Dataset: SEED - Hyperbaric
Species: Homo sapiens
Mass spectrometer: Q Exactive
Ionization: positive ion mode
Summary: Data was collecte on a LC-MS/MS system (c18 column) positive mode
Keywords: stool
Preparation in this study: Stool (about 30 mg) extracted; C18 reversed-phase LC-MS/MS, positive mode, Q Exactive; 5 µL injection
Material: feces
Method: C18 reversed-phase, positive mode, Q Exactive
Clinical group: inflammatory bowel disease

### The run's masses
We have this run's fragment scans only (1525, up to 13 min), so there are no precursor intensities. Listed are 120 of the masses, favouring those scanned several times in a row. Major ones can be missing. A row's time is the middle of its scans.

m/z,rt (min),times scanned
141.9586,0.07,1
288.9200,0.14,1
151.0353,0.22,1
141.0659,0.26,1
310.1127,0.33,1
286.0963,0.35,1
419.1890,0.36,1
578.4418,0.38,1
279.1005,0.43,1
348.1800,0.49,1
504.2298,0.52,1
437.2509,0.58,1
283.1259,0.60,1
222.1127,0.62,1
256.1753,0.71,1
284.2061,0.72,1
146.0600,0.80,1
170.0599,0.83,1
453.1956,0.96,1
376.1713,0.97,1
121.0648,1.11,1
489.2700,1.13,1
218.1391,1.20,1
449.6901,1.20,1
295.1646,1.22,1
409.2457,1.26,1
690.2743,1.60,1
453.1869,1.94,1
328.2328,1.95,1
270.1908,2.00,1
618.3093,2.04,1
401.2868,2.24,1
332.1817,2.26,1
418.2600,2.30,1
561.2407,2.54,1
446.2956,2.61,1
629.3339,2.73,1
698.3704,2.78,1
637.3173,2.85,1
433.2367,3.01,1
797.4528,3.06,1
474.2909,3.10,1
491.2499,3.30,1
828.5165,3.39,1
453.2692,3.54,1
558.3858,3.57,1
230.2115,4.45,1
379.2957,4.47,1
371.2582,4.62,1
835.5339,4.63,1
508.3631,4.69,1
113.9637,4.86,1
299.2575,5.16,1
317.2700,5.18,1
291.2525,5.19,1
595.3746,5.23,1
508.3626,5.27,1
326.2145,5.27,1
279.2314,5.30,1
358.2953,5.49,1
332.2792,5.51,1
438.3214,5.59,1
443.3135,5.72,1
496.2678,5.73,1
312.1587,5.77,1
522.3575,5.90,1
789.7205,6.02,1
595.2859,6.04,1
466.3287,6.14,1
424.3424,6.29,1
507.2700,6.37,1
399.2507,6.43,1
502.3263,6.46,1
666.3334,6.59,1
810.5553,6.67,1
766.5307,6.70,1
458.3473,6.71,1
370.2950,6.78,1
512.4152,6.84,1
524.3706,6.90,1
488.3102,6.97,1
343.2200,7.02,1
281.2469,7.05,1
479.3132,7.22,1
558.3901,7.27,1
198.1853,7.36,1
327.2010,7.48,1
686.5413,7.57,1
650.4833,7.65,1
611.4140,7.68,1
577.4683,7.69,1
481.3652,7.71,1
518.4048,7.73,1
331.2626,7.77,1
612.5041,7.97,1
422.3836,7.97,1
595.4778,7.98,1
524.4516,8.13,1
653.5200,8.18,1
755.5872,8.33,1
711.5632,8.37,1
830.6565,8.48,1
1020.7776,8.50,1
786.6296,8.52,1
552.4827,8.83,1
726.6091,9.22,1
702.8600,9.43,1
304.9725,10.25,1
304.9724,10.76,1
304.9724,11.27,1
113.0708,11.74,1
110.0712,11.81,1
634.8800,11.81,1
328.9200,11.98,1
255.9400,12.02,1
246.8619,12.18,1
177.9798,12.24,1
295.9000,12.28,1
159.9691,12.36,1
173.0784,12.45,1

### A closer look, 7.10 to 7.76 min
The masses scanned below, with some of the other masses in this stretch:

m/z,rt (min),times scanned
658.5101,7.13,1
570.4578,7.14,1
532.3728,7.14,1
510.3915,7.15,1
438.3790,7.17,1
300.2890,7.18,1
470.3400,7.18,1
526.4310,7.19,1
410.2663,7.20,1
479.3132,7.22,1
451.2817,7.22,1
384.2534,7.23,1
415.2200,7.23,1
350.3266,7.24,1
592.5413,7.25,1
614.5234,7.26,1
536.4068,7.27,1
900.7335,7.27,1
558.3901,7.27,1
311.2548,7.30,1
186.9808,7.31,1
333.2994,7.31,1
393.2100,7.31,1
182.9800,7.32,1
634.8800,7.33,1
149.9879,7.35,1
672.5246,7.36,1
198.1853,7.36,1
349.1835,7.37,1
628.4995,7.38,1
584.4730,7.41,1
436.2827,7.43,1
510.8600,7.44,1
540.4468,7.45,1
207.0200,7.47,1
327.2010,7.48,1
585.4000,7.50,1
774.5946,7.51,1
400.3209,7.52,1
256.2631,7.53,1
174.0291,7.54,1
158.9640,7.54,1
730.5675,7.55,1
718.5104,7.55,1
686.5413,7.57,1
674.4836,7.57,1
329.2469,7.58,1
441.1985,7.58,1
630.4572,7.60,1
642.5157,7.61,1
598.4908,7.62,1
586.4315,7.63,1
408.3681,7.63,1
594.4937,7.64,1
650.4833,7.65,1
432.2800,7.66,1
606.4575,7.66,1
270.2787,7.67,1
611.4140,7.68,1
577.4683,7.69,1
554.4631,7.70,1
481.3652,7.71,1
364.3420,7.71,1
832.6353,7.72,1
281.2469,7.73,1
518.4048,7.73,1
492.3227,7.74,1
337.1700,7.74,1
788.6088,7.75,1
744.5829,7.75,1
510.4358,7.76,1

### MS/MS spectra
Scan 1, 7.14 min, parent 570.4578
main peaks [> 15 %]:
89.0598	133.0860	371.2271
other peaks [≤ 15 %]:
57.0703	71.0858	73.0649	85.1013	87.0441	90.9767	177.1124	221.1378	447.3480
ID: C29H64NO9+; most likely C29H60O9 as [M+NH4]+. No structure assigned.
Peaks: 57.0703 C4H9+ | 71.0858 C5H11+ | 73.0649 C4H9O+ | 85.1013 C6H13+ | 87.0441 C4H7O2+ | 89.0598 C4H9O2+ | 133.0860 C6H13O3+ | 177.1124 C8H17O4+ | 221.1378 C10H21O5+ | 371.2271 C16H35O9+
Possible structures for C29H60O9 [M+NH4]+ (probability): 0.26 CCCCCCCCCCCC(C)OCCOCCOCCOCCOCCOCCOCCOCCO | 0.14 CCCCCCCCCCCCCOCCOCCOCCOCCOCCOCCOCCOCCO | 0.04 CCCCCCCCCCC(CC)OCCOCCOCCOCCOCCOCCOCCOCCO (in silico) | 0.03 CCCCCCC(CCCCCC)OCCOCCOCCOCCOCCOCCOCCOCCO (in silico) | 0.53 something else

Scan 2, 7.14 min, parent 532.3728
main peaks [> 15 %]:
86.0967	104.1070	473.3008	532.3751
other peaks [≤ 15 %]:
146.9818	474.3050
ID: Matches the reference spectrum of LPC O-18:0: C26H56NO6P, ion [M+Na]+.
Peaks: 86.0967 C5H12N+ | 104.1070 C5H14NO+ | 146.9818 C2H5NaO4P+ | 473.3008 C23H47NaO6P+ (C3H9N lost) | 532.3751 precursor

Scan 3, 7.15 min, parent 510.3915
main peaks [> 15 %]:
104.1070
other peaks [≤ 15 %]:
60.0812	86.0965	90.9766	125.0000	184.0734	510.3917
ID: Elutes with scan 2, and together they fit one molecule, C26H56NO6P, as [M+Na]+ there and [M+H]+ here. Lipid LPC O-18:0 (C26H56NO6P, [M+H]+), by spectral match. Branching and the place of the chain on the backbone are not determined.
Peaks: 60.0812 C3H10N+ | 86.0965 C5H12N+ | 104.1070 C5H14NO+ | 125.0000 C2H6O4P+ | 184.0734 C5H15NO4P+ | 510.3917 precursor

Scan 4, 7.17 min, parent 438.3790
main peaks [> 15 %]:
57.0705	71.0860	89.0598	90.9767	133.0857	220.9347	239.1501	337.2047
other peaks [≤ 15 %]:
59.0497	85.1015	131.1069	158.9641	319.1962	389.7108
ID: C23H52NO6+; most likely C23H48O6 as [M+NH4]+. No structure assigned.
Peaks: 57.0705 C4H9+ | 59.0497 C3H7O+ | 71.0860 C5H11+ | 85.1015 C6H13+ | 131.1069 C7H15O2+
Possible structures for C23H48O6 [M+NH4]+ (probability): 0.49 2-[2-[2-[2-(2-tridecoxyethoxy)ethoxy]ethoxy]ethoxy]ethanol, CCCCCCCCCCCCCOCCOCCOCCOCCOCCO | 0.51 something else

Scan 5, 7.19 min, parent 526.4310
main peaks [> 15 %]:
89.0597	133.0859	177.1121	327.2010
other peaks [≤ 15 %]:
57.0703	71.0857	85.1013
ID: C27H60NO8+; most likely C27H56O8 as [M+NH4]+. No structure assigned.
Peaks: 57.0703 C4H9+ | 71.0857 C5H11+ | 327.2010 C14H31O8+
Possible structures for C27H56O8 [M+NH4]+ (probability): 0.19 CCCCCCCCCCCCCOCCOCCOCCOCCOCCOCCOCCO | 0.10 CCCCCCCCCCCC(C)OCCOCCOCCOCCOCCOCCOCCO (in silico) | 0.71 something else

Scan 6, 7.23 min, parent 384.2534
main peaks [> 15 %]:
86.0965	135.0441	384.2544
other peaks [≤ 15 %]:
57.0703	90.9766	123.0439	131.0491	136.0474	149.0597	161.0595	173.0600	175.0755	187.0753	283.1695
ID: guineensine, C24H33NO3, [M+H]+, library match (level 2). SMILES CC(C)CNC(=O)C=CC=CCCCCCCC=Cc1ccc2c(c1)OCO2 Branching and double-bond position are not determined by this spectrum.
Peaks: 57.0703 C4H9+ | 86.0965 C5H12N+ | 123.0439 C7H7O2+ | 131.0491 C9H7O+ | 135.0441 C8H7O2+ | 149.0597 C9H9O2+ | 161.0595 C10H9O2+ | 173.0600 C11H9O2+ | 175.0755 C11H11O2+ | 187.0753 C12H11O2+ | 283.1695 C19H23O2+ | 384.2544 precursor

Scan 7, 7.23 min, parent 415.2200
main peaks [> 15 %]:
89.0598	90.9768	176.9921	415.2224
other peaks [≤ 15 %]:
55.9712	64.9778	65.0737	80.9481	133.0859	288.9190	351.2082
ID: Tentatively CPA(16:0/0:0), CCCCCCCCCCCCCCCC(=O)OCC1COP(=O)(O)O1 or a related isomer (C19H37O6P, [M+Na]+). This ion alone may not settle the call.
Peaks: 89.0598 C4H9O2+ | 133.0859 C6H13O3+ | 176.9921 C3H7NaO5P+ | 415.2224 precursor

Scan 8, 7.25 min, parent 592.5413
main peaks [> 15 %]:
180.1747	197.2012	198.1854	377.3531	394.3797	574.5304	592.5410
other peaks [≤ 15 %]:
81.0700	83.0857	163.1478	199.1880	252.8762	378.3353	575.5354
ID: [M+H]+ of C36H69N3O3; best candidate, uncertain: 1,14,27-triazacyclononatriacontane-2,15,28-trione, O=C1CCCCCCCCCCCNC(=O)CCCCCCCCCCCNC(=O)CCCCCCCCCCCN1.
Peaks: 81.0700 C6H9+ | 163.1478 C12H19+ | 180.1747 C12H22N+ | 197.2012 C12H25N2+ | 198.1854 C12H24NO+ | 377.3531 C24H45N2O+ | 378.3353 C24H44NO2+ | 394.3797 C24H48N3O+ | 574.5304 C36H68N3O2+ (H2O lost) | 592.5410 precursor
Possible structures for C36H69N3O3 [M+H]+ (probability): 0.54 1,14,27-triazacyclononatriacontane-2,15,28-trione, O=C1CCCCCCCCCCCNC(=O)CCCCCCCCCCCNC(=O)CCCCCCCCCCCN1 | 0.46 something else

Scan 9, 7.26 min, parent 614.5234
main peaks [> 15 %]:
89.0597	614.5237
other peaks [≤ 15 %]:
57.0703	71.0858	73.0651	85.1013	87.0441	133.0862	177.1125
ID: Comes out with scan 8, and together they fit one molecule, C36H69N3O3, as [M+H]+ there and [M+Na]+ here. From this scan alone: Fragments with one fitting formula: 133.0862 C6H13O3+, 89.0597 C4H9O2+, 87.0441 C4H7O2+, 85.1013 C6H13+, 73.0651 C4H9O+, 71.0858 C5H11+, 57.0703 C4H9+. Often a marker: 133.0862 (polyethylene glycol unit), 89.0597 (polyethylene glycol unit); isomers are possible. No formula scored well. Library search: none.

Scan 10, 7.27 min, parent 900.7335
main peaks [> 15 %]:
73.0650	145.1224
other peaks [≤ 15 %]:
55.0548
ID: Fragments with one fitting formula: 145.1224 C8H17O2+, 73.0650 C4H9O+, 55.0548 C4H7+. No formula scored well. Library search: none.

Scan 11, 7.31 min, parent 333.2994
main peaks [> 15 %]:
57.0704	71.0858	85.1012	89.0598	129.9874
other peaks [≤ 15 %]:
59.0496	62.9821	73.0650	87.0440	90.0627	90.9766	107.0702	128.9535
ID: Tentatively 2-[2-(2-tridecoxyethoxy)ethoxy]ethanol, CCCCCCCCCCCCCOCCOCCOCCO or a related isomer (C19H40O4, [M+H]+).
Peaks: 57.0704 C4H9+ | 59.0496 C3H7O+ | 71.0858 C5H11+ | 73.0650 C4H9O+ | 85.1012 C6H13+

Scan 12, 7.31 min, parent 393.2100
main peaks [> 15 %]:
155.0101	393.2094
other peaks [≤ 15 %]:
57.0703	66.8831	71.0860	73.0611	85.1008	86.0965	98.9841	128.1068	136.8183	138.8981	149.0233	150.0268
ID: Fragments with one fitting formula: 128.1068 C7H14NO+, 86.0965 C5H12N+, 85.1008 C6H13+, 71.0860 C5H11+, 57.0703 C4H9+. No formula scored well. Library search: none.

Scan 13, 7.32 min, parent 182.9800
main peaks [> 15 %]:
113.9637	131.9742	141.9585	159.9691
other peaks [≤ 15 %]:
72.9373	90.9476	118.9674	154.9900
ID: Reads as inorganic or metal-containing ion.

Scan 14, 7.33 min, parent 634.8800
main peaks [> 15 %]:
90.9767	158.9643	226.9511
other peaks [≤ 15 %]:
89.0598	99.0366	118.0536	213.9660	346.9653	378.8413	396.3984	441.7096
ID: Reads as salt cluster ion.

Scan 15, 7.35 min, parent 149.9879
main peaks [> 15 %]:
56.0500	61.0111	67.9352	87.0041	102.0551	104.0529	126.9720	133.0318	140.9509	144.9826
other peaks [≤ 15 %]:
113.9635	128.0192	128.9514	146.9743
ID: Reads as inorganic or metal-containing ion. This scan alone may not settle the call.

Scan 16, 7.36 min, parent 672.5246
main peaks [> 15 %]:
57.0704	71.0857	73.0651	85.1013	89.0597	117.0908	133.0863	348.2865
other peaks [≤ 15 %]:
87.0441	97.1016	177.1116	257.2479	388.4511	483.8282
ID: Tentatively CCCCCCCCCCCCCCOCCOCCOCCOCCOCCOCCOCCOCCOCCOCCO or a related isomer (C34H70O11, [M+NH4]+). Class: Organooxygen compounds.
Peaks: 57.0704 C4H9+ | 71.0857 C5H11+ | 73.0651 C4H9O+ | 85.1013 C6H13+ | 87.0441 C4H7O2+ | 89.0597 C4H9O2+ | 97.1016 C7H13+ | 117.0908 C6H13O2+ | 133.0863 C6H13O3+ | 177.1116 C8H17O4+ | 257.2479 C16H33O2+

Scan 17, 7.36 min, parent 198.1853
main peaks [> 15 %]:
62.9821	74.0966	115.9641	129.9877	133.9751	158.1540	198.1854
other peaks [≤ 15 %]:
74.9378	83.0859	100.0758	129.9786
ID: C12H24NO+; most likely C12H23NO as [M+H]+. No structure assigned.

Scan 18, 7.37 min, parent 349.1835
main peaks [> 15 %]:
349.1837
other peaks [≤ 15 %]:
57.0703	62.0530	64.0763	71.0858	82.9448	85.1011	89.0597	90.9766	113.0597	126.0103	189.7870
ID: Ion formula probably C14H30NaO8+. This ion alone may not settle the call.
Peaks: 57.0703 C4H9+ | 71.0858 C5H11+ | 85.1011 C6H13+ | 89.0597 C4H9O2+ | 113.0597 C6H9O2+ | 349.1837 precursor

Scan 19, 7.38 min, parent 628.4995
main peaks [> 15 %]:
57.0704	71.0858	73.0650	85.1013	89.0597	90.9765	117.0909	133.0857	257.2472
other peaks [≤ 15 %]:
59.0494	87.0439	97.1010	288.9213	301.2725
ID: C32H70NO10+; most likely C32H66O10 as [M+NH4]+. No structure assigned.
Peaks: 57.0704 C4H9+ | 59.0494 C3H7O+ | 71.0858 C5H11+ | 73.0650 C4H9O+ | 85.1013 C6H13+ | 87.0439 C4H7O2+ | 89.0597 C4H9O2+ | 97.1010 C7H13+ | 117.0909 C6H13O2+ | 133.0857 C6H13O3+ | 257.2472 C16H33O2+ | 301.2725 C18H37O3+
Possible structures for C32H66O10 [M+NH4]+ (probability): 0.17 CCCCCCCCCCOCC(C)OCC(C)OCC(C)OCC(C)OCCOCCOCCOCCOCCO (in silico) | 0.83 something else

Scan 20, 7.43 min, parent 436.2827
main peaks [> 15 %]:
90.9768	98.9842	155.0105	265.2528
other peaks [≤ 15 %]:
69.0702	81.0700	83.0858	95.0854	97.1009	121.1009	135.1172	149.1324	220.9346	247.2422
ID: Ion formula probably C21H43NO6P+.
Peaks: 69.0702 C5H9+ | 81.0700 C6H9+ | 83.0858 C6H11+ | 95.0854 C7H11+ | 97.1009 C7H13+ | 98.9842 H4O4P+ | 121.1009 C9H13+ | 135.1172 C10H15+ | 149.1324 C11H17+ | 155.0105 C3H8O5P+ | 247.2422 C18H31+ | 265.2528 C18H33O+

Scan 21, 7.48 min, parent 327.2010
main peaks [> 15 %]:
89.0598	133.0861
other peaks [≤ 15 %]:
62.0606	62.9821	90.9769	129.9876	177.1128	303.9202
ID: [M+H]+ of C14H30O8; best candidate, uncertain: heptaethylene glycol, OCCOCCOCCOCCOCCOCCOCCO. This ion alone may not settle the call.
Peaks: 89.0598 C4H9O2+ | 133.0861 C6H13O3+ | 177.1128 C8H17O4+

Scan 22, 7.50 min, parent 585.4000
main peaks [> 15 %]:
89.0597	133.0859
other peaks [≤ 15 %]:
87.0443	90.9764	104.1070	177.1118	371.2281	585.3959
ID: Formula candidates: C32H57O9+, score 0.73. The first would be C32H56O9 as [M+H]+. If C32H57O9+: fragment formulas: 371.2281 C16H35O9+, 87.0443 C4H7O2+. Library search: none.

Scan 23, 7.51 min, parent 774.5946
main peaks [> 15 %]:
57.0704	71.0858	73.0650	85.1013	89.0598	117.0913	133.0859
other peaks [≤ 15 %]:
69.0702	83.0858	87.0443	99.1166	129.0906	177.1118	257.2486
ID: C39H84NO13+; most likely C39H80O13 as [M+NH4]+. No structure assigned.
Peaks: 57.0704 C4H9+ | 71.0858 C5H11+ | 73.0650 C4H9O+ | 85.1013 C6H13+ | 87.0443 C4H7O2+ | 89.0598 C4H9O2+ | 99.1166 C7H15+ | 117.0913 C6H13O2+ | 129.0906 C7H13O2+ | 133.0859 C6H13O3+ | 177.1118 C8H17O4+ | 257.2486 C16H33O2+
Possible structures for C39H80O13 [M+NH4]+ (probability): 0.08 CCCCCCCCCCCCCCCOCCOCCOCCOCCOCCOCCOCCOCCOCCOCCOCCOCCO | 0.03 CCCCCCCCCCCCCOCC(C)OCC(C)OCCOCCOCCOCCOCCOCCOCCOCCOCCOCCO (in silico) | 0.03 CCCCCCCCCCCCOCC(C)OCC(C)OCC(C)OCCOCCOCCOCCOCCOCCOCCOCCOCCO (in silico) | 0.86 something else

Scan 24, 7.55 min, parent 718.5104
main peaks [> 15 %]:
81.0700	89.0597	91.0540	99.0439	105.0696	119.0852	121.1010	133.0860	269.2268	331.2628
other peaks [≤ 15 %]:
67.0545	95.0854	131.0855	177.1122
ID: C38H72NO11+; most likely C38H68O11 as [M+NH4]+. No structure assigned.
Peaks: 67.0545 C5H7+ | 81.0700 C6H9+ | 91.0540 C7H7+ | 95.0854 C7H11+ | 99.0439 C5H7O2+ | 105.0696 C8H9+ | 119.0852 C9H11+ | 121.1010 C9H13+ | 131.0855 C10H11+ | 269.2268 C20H29+ | 331.2628 C22H35O2+
Possible structures for C38H68O11 [M+NH4]+ (probability): 0.18 CCCCCC=CCC=CCC=CCC=CCCCC(=O)OCCOCCOCCOCCOCCOCCOCCOCCOCCO (in silico) | 0.82 something else

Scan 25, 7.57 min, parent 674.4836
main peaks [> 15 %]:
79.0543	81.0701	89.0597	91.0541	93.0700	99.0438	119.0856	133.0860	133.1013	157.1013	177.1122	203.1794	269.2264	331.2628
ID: Ion formula probably C36H68NO10+. This spectrum alone may not be enough to confirm it.
Peaks: 79.0543 C6H7+ | 81.0701 C6H9+ | 91.0541 C7H7+ | 93.0700 C7H9+ | 99.0438 C5H7O2+ | 119.0856 C9H11+ | 133.1013 C10H13+ | 157.1013 C12H13+ | 203.1794 C15H23+ | 269.2264 C20H29+ | 331.2628 C22H35O2+

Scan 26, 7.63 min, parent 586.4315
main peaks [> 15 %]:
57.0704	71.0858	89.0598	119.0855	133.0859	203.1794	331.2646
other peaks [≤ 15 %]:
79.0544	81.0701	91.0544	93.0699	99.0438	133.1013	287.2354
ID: Ion formula probably C32H60NO8+. This spectrum alone may not be enough to confirm it.
Peaks: 57.0704 C4H9+ | 71.0858 C5H11+ | 79.0544 C6H7+ | 81.0701 C6H9+ | 91.0544 C7H7+ | 93.0699 C7H9+ | 99.0438 C5H7O2+ | 119.0855 C9H11+ | 133.1013 C10H13+ | 203.1794 C15H23+

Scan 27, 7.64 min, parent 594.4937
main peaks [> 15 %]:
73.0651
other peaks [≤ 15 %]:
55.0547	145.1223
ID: Ion formula probably C32H68NO8+.
Peaks: 55.0547 C4H7+ | 73.0651 C4H9O+ | 145.1223 C8H17O2+
Possible structures for C32H64O8 [M+NH4]+ (probability): 0.32 1,6,11,16,21,26,31,36-octaoxacyclotetracontane, C1CCOCCCCOCCCCOCCCCOCCCCOCCCCOCCCCOCCCCOC1 | 0.68 something else

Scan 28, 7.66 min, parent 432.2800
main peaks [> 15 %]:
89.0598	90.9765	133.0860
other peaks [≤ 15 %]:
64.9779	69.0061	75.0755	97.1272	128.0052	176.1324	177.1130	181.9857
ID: Likely Nonaethylene glycol, OCCOCCOCCOCCOCCOCCOCCOCCOCCO (C18H38O10, [M+NH4]+).
Peaks: 89.0598 C4H9O2+ (piece *CCOCCO) | 133.0860 C6H13O3+ (piece *CCOCCOCCO) | 177.1130 C8H17O4+ (piece *CCOCCOCCOCCO)
Possible structures for C18H38O10 [M+NH4]+ (probability): 0.84 Nonaethylene glycol, OCCOCCOCCOCCOCCOCCOCCOCCOCCO | 0.16 something else

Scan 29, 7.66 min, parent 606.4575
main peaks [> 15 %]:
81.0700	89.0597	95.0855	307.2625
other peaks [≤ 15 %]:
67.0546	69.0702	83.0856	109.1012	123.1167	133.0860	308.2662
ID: C32H64NO9+; most likely C32H60O9 as [M+NH4]+. No structure assigned.
Peaks: 67.0546 C5H7+ | 69.0702 C5H9+ | 81.0700 C6H9+ | 95.0855 C7H11+ | 109.1012 C8H13+ | 307.2625 C20H35O2+
Possible structures for C32H60O9 [M+NH4]+ (probability): 0.18 CCCCCC=CCC=CCCCCCCCC(=O)OCCOCCOCCOCCOCCOCCOCCO (in silico) | 0.82 something else

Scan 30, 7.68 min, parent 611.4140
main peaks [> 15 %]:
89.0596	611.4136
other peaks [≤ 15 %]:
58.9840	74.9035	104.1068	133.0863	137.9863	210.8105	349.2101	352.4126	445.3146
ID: Appears at about the same time as scan 29, and together they fit one molecule, C32H60O9, as [M+NH4]+ there and [M+Na]+ here. The ion is then C32H60NaO9+.

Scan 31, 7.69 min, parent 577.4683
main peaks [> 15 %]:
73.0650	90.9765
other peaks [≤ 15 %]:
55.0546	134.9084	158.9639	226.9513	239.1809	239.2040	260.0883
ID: Fragments with one fitting formula: 73.0650 C4H9O+, 55.0546 C4H7+. No formula scored well. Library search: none.

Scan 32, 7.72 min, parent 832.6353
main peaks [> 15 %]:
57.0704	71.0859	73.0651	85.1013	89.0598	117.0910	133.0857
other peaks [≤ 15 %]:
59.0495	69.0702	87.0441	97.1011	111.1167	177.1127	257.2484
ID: Tentatively CCCCCCCCCCCCCCCCOCCOCCOCCOCCOCCOCCOCCOCCOCCOCCOCCOCCOCCO or a related isomer (C42H86O14, [M+NH4]+).
Peaks: 57.0704 C4H9+ | 59.0495 C3H7O+ | 69.0702 C5H9+ | 71.0859 C5H11+ | 73.0651 C4H9O+ | 85.1013 C6H13+ | 87.0441 C4H7O2+ | 89.0598 C4H9O2+ | 97.1011 C7H13+ | 111.1167 C8H15+ | 117.0910 C6H13O2+ | 133.0857 C6H13O3+ | 177.1127 C8H17O4+ | 257.2484 C16H33O2+

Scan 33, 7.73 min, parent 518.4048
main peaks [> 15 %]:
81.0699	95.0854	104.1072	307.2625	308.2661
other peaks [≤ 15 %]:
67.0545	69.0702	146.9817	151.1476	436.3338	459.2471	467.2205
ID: Ion formula C28H56NO7+; adduct and structure open. Much of the strong signal is not assigned to this ion.

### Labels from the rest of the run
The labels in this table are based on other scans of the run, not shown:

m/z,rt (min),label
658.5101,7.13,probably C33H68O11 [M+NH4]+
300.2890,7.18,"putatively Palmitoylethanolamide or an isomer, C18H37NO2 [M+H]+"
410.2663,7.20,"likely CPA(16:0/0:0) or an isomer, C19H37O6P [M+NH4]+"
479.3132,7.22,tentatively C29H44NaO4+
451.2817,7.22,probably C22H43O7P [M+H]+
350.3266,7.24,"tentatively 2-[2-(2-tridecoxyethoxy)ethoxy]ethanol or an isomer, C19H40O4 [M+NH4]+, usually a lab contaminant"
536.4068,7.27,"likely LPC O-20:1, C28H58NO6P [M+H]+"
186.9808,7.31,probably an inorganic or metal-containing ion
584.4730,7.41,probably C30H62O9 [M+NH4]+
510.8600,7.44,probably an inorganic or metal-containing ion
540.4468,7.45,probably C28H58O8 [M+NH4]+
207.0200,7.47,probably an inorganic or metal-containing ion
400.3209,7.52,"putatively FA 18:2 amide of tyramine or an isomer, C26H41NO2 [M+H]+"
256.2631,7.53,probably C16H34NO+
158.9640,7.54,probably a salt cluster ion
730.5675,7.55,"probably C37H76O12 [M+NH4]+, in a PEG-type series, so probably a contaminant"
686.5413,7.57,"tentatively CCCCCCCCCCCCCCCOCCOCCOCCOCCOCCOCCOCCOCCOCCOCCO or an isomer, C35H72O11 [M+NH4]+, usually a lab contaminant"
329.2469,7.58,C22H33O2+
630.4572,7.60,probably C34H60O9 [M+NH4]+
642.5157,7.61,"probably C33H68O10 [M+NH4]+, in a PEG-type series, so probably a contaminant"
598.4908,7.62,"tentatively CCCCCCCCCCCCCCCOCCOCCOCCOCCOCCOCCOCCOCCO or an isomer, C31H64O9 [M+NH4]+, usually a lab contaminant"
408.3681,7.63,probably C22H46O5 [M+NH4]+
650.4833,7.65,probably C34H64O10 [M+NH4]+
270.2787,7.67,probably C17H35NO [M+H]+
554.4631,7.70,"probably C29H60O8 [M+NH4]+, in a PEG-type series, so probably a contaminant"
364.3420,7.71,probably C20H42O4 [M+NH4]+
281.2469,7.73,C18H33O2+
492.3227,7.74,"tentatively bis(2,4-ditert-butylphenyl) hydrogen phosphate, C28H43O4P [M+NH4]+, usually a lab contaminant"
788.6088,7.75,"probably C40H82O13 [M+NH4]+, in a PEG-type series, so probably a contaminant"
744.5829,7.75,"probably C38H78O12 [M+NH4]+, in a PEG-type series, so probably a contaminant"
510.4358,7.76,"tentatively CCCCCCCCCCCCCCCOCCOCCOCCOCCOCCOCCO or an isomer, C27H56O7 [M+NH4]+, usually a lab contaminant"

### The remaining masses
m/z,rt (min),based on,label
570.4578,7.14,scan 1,probably C29H60O9 [M+NH4]+
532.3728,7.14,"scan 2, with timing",probably [M+Na]+ of the molecule that gives 510.3915 (putatively LPC O-18:0)
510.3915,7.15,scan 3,"putatively LPC O-18:0, C26H56NO6P [M+H]+"
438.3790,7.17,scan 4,probably C23H48O6 [M+NH4]+
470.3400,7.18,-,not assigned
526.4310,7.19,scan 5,probably C27H56O8 [M+NH4]+
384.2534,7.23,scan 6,"putatively guineensine or an isomer, C24H33NO3 [M+H]+"
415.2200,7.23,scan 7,"tentatively CPA(16:0/0:0) or an isomer, C19H37O6P [M+Na]+"
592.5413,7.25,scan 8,"tentatively 1,14,27-triazacyclononatriacontane-2,15,28-trione, C36H69N3O3 [M+H]+, usually a lab contaminant"
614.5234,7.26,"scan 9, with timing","probably [M+Na]+ of the molecule that gives 592.5413 (C36H69N3O3), usually a lab contaminant"
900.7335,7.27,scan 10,not assigned
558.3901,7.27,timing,probably [M+Na]+ of the molecule that gives 536.4068 (likely LPC O-20:1)
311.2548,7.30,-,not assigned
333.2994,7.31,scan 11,"tentatively 2-[2-(2-tridecoxyethoxy)ethoxy]ethanol or an isomer, C19H40O4 [M+H]+, usually a lab contaminant"
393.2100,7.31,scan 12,not assigned
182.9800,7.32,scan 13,probably an inorganic or metal-containing ion
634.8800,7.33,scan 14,probably a salt cluster ion
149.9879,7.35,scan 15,probably an inorganic or metal-containing ion
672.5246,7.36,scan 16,"tentatively CCCCCCCCCCCCCCOCCOCCOCCOCCOCCOCCOCCOCCOCCOCCO or an isomer, C34H70O11 [M+NH4]+, usually a lab contaminant"
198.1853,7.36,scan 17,probably C12H23NO [M+H]+
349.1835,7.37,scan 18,tentatively C14H30NaO8+
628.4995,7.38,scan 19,probably C32H66O10 [M+NH4]+
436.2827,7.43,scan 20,tentatively C21H43NO6P+
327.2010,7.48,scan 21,"tentatively heptaethylene glycol, C14H30O8 [M+H]+, usually a lab contaminant"
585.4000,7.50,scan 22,not assigned
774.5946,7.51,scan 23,"probably C39H80O13 [M+NH4]+, in a PEG-type series, so probably a contaminant"
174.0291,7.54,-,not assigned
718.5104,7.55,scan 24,probably C38H68O11 [M+NH4]+
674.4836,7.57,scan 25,tentatively C36H68NO10+
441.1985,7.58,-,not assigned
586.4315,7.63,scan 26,tentatively C32H60NO8+
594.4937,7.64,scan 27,tentatively C32H68NO8+
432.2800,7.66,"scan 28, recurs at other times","likely Nonaethylene glycol, C18H38O10 [M+NH4]+, usually a lab contaminant (perhaps background, or a peak's tail)"
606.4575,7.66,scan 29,probably C32H60O9 [M+NH4]+
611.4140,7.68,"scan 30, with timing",probably [M+Na]+ of the molecule that gives 606.4575 (C32H60O9)
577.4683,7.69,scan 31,not assigned
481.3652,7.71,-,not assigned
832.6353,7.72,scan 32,"tentatively CCCCCCCCCCCCCCCCOCCOCCOCCOCCOCCOCCOCCOCCOCCOCCOCCOCCOCCO or an isomer, C42H86O14 [M+NH4]+, usually a lab contaminant"
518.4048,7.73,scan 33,probably C28H56NO7+ (the spectrum may be mixed)
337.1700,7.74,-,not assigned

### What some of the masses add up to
- At 7.15 min, 2 masses probably come from one molecule, putatively LPC O-18:0 (C26H56NO6P): 510.3915 [M+H]+ and 532.3728 [M+Na]+.
- At 7.25 min, 2 masses probably come from one molecule, tentatively 1,14,27-triazacyclononatriacontane-2,15,28-trione (C36H69N3O3), usually a lab contaminant: 592.5413 [M+H]+ and 614.5234 [M+Na]+.
- At 7.27 min, 2 masses probably come from one molecule, likely LPC O-20:1 (C28H58NO6P): 536.4068 [M+H]+ and 558.3901 [M+Na]+.
- At 7.66 min, 2 masses probably come from one molecule, C32H60O9: 606.4575 [M+NH4]+ and 611.4140 [M+Na]+.